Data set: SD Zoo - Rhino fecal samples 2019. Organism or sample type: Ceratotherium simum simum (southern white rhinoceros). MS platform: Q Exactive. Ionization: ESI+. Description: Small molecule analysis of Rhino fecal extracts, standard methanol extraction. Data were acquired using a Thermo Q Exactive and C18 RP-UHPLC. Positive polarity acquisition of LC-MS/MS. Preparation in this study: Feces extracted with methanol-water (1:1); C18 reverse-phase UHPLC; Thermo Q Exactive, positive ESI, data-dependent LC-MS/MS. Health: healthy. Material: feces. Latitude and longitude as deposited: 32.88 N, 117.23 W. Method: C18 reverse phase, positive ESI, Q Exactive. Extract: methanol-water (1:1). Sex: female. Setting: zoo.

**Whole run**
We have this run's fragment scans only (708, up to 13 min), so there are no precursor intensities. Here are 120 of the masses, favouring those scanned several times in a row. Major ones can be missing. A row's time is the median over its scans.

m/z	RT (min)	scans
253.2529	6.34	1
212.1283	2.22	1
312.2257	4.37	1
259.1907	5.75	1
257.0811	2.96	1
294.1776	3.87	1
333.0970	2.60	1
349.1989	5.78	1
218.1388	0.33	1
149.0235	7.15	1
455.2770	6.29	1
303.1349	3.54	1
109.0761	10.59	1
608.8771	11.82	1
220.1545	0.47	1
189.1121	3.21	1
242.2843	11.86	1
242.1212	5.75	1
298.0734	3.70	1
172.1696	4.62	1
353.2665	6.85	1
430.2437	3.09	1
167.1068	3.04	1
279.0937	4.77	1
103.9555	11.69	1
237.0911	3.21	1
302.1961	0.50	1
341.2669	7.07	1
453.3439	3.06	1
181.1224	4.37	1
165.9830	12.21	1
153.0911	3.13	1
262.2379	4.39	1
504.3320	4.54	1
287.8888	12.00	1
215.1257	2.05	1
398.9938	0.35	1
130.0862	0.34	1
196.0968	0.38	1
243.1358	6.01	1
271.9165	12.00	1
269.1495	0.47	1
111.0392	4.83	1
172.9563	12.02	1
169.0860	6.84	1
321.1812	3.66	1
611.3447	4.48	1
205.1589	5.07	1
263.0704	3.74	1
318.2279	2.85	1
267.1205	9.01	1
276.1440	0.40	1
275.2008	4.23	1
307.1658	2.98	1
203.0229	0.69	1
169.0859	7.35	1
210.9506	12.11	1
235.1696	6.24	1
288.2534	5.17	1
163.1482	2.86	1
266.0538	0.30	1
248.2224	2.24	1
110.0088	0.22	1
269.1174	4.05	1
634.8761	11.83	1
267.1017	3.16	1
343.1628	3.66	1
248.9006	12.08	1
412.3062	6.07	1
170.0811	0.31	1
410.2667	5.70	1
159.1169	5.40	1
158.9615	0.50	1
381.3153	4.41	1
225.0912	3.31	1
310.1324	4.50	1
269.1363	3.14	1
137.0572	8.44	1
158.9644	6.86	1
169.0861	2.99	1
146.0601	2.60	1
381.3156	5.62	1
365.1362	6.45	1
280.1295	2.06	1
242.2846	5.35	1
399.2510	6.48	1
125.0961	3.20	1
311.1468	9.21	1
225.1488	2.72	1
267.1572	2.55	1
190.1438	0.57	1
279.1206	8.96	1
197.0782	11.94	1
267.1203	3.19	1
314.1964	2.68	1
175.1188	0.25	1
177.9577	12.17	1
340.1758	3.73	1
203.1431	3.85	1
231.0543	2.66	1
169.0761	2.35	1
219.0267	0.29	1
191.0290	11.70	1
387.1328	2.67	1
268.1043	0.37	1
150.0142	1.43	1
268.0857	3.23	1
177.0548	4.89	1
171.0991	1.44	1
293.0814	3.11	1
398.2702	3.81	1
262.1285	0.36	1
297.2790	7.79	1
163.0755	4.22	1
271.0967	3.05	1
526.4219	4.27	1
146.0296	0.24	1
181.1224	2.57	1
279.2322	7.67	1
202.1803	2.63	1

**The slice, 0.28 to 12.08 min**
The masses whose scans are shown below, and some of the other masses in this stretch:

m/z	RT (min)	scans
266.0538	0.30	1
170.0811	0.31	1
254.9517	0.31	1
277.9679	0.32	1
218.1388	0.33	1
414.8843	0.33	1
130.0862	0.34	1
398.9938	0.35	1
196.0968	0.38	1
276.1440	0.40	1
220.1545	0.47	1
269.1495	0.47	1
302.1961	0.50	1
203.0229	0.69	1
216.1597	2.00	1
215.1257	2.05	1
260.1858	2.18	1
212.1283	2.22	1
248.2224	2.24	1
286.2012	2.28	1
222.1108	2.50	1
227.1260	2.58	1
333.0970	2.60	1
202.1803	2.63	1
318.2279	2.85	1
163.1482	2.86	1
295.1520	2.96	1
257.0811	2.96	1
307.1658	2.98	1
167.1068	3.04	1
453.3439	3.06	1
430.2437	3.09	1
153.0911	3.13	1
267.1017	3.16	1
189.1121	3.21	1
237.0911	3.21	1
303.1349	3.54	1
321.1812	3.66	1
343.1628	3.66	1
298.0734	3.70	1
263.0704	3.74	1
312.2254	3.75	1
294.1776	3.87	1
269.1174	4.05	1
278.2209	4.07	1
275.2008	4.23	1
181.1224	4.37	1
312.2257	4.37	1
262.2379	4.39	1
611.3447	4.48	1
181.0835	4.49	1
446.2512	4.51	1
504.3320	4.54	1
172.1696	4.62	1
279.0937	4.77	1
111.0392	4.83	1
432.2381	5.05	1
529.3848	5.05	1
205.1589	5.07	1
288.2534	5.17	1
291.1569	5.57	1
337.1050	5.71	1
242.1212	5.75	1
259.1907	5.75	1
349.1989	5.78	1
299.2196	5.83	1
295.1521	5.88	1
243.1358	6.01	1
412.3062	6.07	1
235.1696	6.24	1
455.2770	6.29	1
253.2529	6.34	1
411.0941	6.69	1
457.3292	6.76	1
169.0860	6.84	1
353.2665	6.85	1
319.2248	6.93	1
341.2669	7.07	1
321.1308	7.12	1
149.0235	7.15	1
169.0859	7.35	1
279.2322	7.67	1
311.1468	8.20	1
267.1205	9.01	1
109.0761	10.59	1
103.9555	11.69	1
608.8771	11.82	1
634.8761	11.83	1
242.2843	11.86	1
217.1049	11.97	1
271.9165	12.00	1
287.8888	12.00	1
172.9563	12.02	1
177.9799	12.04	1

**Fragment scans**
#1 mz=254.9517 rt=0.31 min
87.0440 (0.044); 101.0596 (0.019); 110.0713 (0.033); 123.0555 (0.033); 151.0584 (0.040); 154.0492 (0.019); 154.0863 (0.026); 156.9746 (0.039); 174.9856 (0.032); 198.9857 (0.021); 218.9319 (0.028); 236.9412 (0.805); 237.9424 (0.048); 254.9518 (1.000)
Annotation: Neutral losses: H2O to 236.9412. No confident formula. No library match.

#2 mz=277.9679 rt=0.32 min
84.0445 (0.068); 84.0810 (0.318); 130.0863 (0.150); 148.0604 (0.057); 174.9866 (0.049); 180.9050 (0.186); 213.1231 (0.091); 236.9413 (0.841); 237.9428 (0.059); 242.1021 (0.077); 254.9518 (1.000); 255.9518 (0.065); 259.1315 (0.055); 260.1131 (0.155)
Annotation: No confident formula. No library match.

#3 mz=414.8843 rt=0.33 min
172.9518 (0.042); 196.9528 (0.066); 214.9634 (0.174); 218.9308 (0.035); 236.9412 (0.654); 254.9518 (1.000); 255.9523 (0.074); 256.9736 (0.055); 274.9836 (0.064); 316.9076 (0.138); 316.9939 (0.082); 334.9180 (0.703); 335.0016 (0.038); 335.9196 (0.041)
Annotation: Reads as inorganic or metal-containing ion. Estimated probability 0.80.

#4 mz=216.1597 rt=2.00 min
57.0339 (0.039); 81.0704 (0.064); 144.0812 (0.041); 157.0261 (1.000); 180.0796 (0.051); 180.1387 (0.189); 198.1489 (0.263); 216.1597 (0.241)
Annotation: Tentative composition C11H22NO3+. Much of the strong signal is not assigned to this ion.

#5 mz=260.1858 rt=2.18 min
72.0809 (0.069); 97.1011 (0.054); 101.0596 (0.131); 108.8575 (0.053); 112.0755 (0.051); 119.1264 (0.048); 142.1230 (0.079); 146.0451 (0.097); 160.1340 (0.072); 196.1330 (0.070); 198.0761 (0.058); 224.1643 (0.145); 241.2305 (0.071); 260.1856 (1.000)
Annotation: Tentative composition C13H26NO4+. Estimated probability 0.79.
Assigned peaks: 72.0809 = C4H10N+ (loss of C9H16O4); 97.1011 = C7H13+ (loss of C6H13NO4); 101.0596 = C5H9O2+ (loss of C8H17NO2); 112.0755 = C6H10NO+ (loss of C7H16O3); 142.1230 = C8H16NO+ (loss of C5H10O3); 146.0451 = C5H8NO4+ (loss of C8H18); 160.1340 = C8H18NO2+ (loss of C5H8O2); 196.1330 = C11H18NO2+; 224.1643 = C13H22NO2+ (loss of 2 H2O); 260.1856 = C13H26NO4+ (precursor)

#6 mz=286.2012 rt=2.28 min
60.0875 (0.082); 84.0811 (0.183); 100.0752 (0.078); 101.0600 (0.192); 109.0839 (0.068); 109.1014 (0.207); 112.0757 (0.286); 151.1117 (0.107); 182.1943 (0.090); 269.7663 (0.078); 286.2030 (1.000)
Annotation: Tentative composition C15H28NO4+. Estimated probability 0.78.
Assigned peaks: 84.0811 = C5H10N+; 100.0752 = C5H10NO+ (loss of C10H18O3); 101.0600 = C5H9O2+ (loss of C10H19NO2); 109.1014 = C8H13+ (loss of C7H15NO4); 112.0757 = C6H10NO+ (loss of C9H18O3); 151.1117 = C10H15O+ (loss of C5H13NO3); 286.2030 = C15H28NO4+ (precursor)

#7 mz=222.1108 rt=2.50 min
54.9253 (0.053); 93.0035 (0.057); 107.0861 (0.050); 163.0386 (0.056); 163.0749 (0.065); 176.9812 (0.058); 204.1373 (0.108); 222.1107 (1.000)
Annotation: Ion formula C10H17NNaO3+; adduct and structure open. Another ion of the same compound would help confirm this.

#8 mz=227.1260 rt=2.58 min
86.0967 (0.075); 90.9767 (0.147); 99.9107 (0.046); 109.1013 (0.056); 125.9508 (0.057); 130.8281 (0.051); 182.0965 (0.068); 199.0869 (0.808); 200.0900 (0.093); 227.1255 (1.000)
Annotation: By mass alone: 109.1013 C8H13+, 86.0967 C5H12N+. No confident formula. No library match.

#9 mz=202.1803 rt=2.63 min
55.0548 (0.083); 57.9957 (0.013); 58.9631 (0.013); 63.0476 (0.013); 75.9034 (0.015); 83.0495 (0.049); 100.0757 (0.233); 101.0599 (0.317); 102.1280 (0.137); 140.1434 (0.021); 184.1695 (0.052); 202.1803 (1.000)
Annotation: [M+H]+ of C11H23NO2; best candidate, uncertain: 5-(hexylamino)pentanoic acid, CCCCCCNCCCCC(=O)O. Estimated probability 0.70. Likely class: Fatty Acyls.
Possible structures for C11H23NO2 [M+H]+ (probability): 5-(hexylamino)pentanoic acid, CCCCCCNCCCCC(=O)O (0.70); something else (0.30)
Assigned peaks: 55.0548 = C4H7+ (loss of C7H17NO2); 83.0495 = C5H7O+; 100.0757 = C5H10NO+ (loss of C6H14O); 101.0599 = C5H9O2+ (loss of C6H15N); 102.1280 = C6H16N+ (loss of C5H8O2); 140.1434 = C9H18N+ (loss of C2H6O2); 184.1695 = C11H22NO+ (loss of H2O); 202.1803 = C11H24NO2+ (precursor)

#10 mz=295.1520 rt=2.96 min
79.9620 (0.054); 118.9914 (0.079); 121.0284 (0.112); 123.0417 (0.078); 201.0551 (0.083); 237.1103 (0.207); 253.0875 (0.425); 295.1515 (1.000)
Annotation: Tentative composition C14H24NaO5+. This scan alone may not settle the call.

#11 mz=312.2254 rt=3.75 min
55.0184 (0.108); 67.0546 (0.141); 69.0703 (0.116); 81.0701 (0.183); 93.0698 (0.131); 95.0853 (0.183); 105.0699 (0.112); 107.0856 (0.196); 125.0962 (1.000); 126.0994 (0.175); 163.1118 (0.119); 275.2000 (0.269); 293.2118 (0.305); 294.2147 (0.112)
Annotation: By mass alone: 107.0856 C8H11+, 105.0699 C8H9+, 95.0853 C7H11+, 93.0698 C7H9+, 81.0701 C6H9+, 69.0703 C5H9+, 67.0546 C5H7+, 55.0184 C3H3O+. No confident formula. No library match.

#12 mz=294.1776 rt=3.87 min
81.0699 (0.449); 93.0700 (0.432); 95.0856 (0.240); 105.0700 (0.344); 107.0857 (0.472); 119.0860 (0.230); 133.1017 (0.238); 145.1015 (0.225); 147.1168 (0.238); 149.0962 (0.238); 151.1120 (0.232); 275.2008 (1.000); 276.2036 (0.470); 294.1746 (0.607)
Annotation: By mass alone: 151.1120 C10H15O+, 107.0857 C8H11+, 95.0856 C7H11+, 93.0700 C7H9+, 81.0699 C6H9+. No confident formula. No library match.

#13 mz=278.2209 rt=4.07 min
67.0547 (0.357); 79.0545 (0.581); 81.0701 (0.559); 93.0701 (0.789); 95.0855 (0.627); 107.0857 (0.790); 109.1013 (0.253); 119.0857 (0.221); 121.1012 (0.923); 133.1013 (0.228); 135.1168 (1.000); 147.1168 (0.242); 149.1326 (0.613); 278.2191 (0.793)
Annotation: By mass alone: 149.1326 C11H17+, 147.1168 C11H15+, 135.1168 C10H15+, 133.1013 C10H13+, 121.1012 C9H13+, 119.0857 C9H11+, 109.1013 C8H13+, 107.0857 C8H11+, 95.0855 C7H11+, 93.0701 C7H9+, 81.0701 C6H9+, 67.0547 C5H7+. No confident formula. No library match.

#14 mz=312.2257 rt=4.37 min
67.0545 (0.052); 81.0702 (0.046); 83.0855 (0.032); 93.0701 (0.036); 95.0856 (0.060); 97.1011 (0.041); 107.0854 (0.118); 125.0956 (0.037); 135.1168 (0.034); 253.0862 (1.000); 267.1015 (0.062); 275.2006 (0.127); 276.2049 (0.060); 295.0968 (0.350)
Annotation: By mass alone: 107.0854 C8H11+, 95.0856 C7H11+, 67.0545 C5H7+. No confident formula. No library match.

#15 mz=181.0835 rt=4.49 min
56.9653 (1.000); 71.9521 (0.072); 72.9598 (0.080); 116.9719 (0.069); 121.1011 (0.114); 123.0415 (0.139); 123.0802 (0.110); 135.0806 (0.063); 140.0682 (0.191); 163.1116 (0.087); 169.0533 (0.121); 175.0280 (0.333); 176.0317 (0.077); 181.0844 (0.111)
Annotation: Tentative composition C8H14NaO3+. May be an in-source fragment. Much of the strong signal is not assigned to this ion.

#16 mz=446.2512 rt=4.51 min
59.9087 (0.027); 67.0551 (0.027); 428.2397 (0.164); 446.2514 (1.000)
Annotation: Tentative composition C23H37NNaO6+. This scan alone may not settle the call.

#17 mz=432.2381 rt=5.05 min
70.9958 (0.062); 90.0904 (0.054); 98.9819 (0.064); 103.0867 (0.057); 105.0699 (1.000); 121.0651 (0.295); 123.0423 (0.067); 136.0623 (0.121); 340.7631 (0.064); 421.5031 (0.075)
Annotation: Tentative composition C24H34NO6+. Estimated probability 0.74.
Assigned peaks: 105.0699 = C8H9+; 121.0651 = C8H9O+

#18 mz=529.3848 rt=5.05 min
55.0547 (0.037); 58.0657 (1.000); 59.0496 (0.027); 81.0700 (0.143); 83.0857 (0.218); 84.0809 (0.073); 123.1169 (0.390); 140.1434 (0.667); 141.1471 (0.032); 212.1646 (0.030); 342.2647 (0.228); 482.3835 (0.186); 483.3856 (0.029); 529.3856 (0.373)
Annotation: C28H53N2O7+; most likely C28H52N2O7 as [M+H]+. No structure assigned. Estimated probability 0.86.
Assigned peaks: 58.0657 = C3H8N+; 81.0700 = C6H9+; 83.0857 = C6H11+; 84.0809 = C5H10N+; 123.1169 = C9H15+; 140.1434 = C9H18N+; 342.2647 = C19H36NO4+ (loss of C9H17NO3); 529.3856 = C28H53N2O7+ (precursor)

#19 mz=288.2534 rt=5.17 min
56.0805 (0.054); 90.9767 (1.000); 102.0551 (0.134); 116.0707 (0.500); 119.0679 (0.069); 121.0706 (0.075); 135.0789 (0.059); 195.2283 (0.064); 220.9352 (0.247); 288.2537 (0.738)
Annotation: Tentative composition C16H34NO3+.

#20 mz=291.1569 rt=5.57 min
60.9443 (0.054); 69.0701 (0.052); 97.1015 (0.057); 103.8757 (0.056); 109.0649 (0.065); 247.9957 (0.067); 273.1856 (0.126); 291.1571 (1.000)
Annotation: Tentative composition C15H24NaO4+. This scan alone may not settle the call.

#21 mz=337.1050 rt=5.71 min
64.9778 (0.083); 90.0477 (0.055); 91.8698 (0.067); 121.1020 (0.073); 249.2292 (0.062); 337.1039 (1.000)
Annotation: Tentative composition C18H18NaO5+.

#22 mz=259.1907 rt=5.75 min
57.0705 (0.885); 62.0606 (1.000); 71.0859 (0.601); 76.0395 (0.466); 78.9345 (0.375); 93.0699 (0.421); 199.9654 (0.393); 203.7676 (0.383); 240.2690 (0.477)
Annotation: C14H27O4+; most likely C14H26O4 as [M+H]+. No structure assigned.

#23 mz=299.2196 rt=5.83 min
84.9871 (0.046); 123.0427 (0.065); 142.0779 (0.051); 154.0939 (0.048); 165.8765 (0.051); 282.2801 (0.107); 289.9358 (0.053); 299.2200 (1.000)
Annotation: Ion formula C15H32NaO4+; adduct and structure open. Another ion of the same compound would help confirm this.

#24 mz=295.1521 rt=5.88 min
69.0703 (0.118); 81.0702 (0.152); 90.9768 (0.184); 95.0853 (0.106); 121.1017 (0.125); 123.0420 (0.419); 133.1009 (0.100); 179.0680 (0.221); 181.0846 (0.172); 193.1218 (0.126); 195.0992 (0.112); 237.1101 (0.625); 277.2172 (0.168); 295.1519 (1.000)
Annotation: C14H24NaO5+; most likely C14H24O5 as [M+Na]+. No structure assigned. Estimated probability 0.75.
Possible structures for C14H24O5 [M+Na]+ (probability): CC(CC1COC(C)(C)O1)C1OC(C)(C)OC1C=O (0.09); CC=CC1OC(C)(C)OC1C(O)C1COC(C)(C)O1 (0.05); something else (0.86)
Assigned peaks: 69.0703 = C5H9+; 81.0702 = C6H9+; 95.0853 = C7H11+; 121.1017 = C9H13+ (loss of C5H11NaO5); 123.0420 = C5H8NaO2+ (loss of C9H16O3); 133.1009 = C10H13+; 179.0680 = C8H12NaO3+ (loss of C6H12O2); 181.0846 = C8H14NaO3+ (loss of C6H10O2); 193.1218 = C12H17O2+; 195.0992 = C9H16NaO3+ (loss of C5H8O2); 237.1101 = C11H18NaO4+ (loss of C3H6O); 295.1519 = C14H24NaO5+ (precursor)

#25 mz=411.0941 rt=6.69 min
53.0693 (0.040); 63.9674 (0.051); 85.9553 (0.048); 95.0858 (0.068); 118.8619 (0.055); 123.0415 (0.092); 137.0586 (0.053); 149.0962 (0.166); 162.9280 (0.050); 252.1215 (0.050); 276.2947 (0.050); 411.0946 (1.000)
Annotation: By mass alone: 149.0962 C10H13O+, 95.0858 C7H11+. No confident formula. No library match.

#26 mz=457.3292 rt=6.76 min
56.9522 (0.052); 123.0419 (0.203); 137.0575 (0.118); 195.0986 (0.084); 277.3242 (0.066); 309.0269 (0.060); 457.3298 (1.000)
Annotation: Tentative composition C27H46NaO4+. Estimated probability 0.67.
Possible structures for C27H46O4 [M+Na]+ (probability): octadecyl 3-(3,4-dihydroxyphenyl)propanoate, CCCCCCCCCCCCCCCCCCOC(=O)CCc1ccc(O)c(O)c1 (0.06); O=C(O)CCCCCCCCCCCCCCCCCCCCc1ccc(O)c(O)c1 (in silico) (0.05); 3-(3,4-dihydroxyphenyl)propyl octadecanoate, CCCCCCCCCCCCCCCCCC(=O)OCCCc1ccc(O)c(O)c1 (0.03); something else (0.86)
Assigned peaks: 123.0419 = C5H8NaO2+; 137.0575 = C6H10NaO2+; 195.0986 = C9H16NaO3+; 457.3298 = C27H46NaO4+ (precursor)

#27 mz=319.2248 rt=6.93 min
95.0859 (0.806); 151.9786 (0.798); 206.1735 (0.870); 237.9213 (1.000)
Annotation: Tentative composition C18H32NaO3+. Another ion of the same compound would help confirm this. Much of the strong signal is not assigned to this ion.

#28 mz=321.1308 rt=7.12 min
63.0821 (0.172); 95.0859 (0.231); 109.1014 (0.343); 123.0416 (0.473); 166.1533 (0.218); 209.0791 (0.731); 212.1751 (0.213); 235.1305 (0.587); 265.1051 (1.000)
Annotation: Tentative composition C15H22NaO6+. Estimated probability 0.53.
Assigned peaks: 95.0859 = C7H11+; 109.1014 = C8H13+; 123.0416 = C5H8NaO2+ (loss of C10H14O4); 209.0791 = C9H14NaO4+ (loss of C6H8O2); 235.1305 = C12H20NaO3+ (loss of C3H2O3); 265.1051 = C12H18NaO5+ (loss of C3H4O)

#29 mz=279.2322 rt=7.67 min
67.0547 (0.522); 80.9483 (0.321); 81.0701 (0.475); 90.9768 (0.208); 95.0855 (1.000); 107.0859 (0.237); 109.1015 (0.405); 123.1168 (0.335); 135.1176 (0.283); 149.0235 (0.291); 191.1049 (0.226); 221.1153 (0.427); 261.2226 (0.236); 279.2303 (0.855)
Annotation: A weak lead: FA 18:2;O, C18H32O3, [M+H-H2O]+. Estimated probability 0.63.
Assigned peaks: 67.0547 = C5H7+; 81.0701 = C6H9+ (loss of C12H22O2); 95.0855 = C7H11+ (loss of C11H20O2); 107.0859 = C8H11+ (loss of C10H20O2); 109.1015 = C8H13+ (loss of C10H18O2); 123.1168 = C9H15+ (loss of C9H16O2); 135.1176 = C10H15+ (loss of C8H16O2); 261.2226 = C18H29O+ (loss of H2O); 279.2303 = C18H31O2+ (precursor)

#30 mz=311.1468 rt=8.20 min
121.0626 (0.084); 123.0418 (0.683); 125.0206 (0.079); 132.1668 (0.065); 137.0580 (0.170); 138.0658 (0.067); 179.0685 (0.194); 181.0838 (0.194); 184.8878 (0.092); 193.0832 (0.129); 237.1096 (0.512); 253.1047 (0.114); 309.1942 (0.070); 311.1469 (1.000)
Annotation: C14H24NaO6+; most likely C14H24O6 as [M+Na]+. No structure assigned. Estimated probability 0.83.
Assigned peaks: 121.0626 = C6H10NaO+ (loss of C8H14O5); 123.0418 = C5H8NaO2+ (loss of C9H16O4); 125.0206 = C4H6NaO3+ (loss of C10H18O3); 137.0580 = C6H10NaO2+ (loss of C8H14O4); 179.0685 = C8H12NaO3+ (loss of C6H12O3); 181.0838 = C8H14NaO3+ (loss of C6H10O3); 193.0832 = C9H14NaO3+ (loss of C5H10O3); 237.1096 = C11H18NaO4+ (loss of C3H6O2); 253.1047 = C11H18NaO5+ (loss of C3H6O); 311.1469 = C14H24NaO6+ (precursor)

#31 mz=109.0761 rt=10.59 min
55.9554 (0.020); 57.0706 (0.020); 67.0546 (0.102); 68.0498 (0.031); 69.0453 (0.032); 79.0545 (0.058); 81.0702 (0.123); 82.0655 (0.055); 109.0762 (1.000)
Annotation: C6H9N2+; most likely C6H8N2 as [M+H]+. No structure assigned.

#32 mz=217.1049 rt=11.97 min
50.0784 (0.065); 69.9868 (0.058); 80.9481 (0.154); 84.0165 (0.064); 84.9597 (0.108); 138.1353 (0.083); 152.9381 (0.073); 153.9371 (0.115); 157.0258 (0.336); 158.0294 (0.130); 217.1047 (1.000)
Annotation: Reads as inorganic or metal-containing ion. This scan alone may not settle the call. Estimated probability 0.78.

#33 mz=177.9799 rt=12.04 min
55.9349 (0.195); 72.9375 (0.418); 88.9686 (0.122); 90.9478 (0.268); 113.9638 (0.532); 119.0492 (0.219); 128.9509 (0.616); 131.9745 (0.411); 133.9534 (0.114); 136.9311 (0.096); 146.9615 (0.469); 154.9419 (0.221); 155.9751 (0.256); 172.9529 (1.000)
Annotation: Reads as inorganic or metal-containing ion. Estimated probability 0.80.

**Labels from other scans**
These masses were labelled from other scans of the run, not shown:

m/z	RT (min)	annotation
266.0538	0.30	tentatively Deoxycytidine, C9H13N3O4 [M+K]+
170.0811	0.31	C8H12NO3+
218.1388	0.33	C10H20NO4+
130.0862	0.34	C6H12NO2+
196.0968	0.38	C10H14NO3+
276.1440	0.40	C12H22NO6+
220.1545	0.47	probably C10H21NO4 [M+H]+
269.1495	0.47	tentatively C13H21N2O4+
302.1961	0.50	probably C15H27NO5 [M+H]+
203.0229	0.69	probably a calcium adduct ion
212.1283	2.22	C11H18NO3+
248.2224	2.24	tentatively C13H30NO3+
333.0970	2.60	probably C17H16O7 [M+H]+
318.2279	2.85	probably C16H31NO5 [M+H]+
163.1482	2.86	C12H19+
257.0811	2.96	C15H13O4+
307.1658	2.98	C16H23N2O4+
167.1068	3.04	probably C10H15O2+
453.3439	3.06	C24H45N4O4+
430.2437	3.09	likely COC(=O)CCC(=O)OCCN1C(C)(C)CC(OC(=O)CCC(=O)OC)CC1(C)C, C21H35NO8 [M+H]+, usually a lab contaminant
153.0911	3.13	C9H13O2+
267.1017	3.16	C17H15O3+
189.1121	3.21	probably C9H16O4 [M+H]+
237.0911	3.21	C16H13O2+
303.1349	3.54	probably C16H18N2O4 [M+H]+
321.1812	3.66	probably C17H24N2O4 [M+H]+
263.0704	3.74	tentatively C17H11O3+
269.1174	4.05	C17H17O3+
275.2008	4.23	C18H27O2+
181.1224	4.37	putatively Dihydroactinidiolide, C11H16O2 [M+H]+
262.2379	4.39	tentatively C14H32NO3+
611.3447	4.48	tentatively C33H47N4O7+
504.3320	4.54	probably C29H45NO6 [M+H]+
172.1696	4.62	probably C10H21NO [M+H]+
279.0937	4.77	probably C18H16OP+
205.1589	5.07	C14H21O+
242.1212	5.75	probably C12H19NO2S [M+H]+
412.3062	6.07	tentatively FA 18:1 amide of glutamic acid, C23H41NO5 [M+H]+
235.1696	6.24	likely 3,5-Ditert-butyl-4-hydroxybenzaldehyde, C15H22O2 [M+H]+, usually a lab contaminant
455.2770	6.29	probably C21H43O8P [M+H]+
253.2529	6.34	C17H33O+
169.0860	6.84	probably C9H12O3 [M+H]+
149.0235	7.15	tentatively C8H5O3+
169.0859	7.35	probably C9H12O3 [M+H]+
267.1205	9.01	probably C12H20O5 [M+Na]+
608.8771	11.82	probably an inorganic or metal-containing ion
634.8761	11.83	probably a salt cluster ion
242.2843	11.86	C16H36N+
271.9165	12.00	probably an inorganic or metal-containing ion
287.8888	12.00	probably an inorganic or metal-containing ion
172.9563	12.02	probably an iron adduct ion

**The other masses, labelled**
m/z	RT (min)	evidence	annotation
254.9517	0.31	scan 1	unlabelled
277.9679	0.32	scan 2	unlabelled
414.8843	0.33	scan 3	probably an inorganic or metal-containing ion
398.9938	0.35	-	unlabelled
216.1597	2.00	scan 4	tentatively C11H22NO3+ (the spectrum may be mixed)
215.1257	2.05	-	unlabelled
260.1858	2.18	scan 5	tentatively C13H26NO4+
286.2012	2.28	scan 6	tentatively C15H28NO4+
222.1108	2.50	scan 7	probably C10H17NNaO3+
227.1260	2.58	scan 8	unlabelled
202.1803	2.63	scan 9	tentatively 5-(hexylamino)pentanoic acid, C11H23NO2 [M+H]+
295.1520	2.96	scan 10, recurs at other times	tentatively C14H24NaO5+ (perhaps background, or a peak's tail)
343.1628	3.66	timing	probably [M+Na]+ of the molecule that gives 321.1812 (C17H24N2O4)
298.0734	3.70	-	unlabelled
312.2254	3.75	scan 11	unlabelled
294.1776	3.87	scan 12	unlabelled
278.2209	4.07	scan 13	unlabelled
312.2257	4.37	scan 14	unlabelled
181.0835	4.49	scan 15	tentatively C8H14NaO3+ (the spectrum may be mixed)
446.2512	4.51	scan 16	tentatively C23H37NNaO6+
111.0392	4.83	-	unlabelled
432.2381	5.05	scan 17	tentatively C24H34NO6+
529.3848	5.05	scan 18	probably C28H52N2O7 [M+H]+
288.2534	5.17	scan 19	tentatively C16H34NO3+
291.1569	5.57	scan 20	tentatively C15H24NaO4+
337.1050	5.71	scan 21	tentatively C18H18NaO5+
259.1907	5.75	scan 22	probably C14H26O4 [M+H]+
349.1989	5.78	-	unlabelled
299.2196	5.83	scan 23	probably C15H32NaO4+
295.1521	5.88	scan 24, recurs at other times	probably C14H24O5 [M+Na]+ (perhaps background, or a peak's tail)
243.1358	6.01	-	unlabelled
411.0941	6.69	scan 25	unlabelled
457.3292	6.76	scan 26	tentatively C27H46NaO4+
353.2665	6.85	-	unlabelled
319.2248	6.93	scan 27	tentatively C18H32NaO3+ (the spectrum may be mixed)
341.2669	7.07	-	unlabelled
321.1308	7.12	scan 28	tentatively C15H22NaO6+
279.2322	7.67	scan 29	tentatively FA 18:2;O, C18H32O3 [M+H-H2O]+
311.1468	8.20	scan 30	probably C14H24O6 [M+Na]+
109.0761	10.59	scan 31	probably C6H8N2 [M+H]+
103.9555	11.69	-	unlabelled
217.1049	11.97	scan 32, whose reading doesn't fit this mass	unlabelled
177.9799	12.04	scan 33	probably an inorganic or metal-containing ion

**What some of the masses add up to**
- At 3.66 min, 2 masses probably come from one molecule, C17H24N2O4: 321.1812 [M+H]+ and 343.1628 [M+Na]+.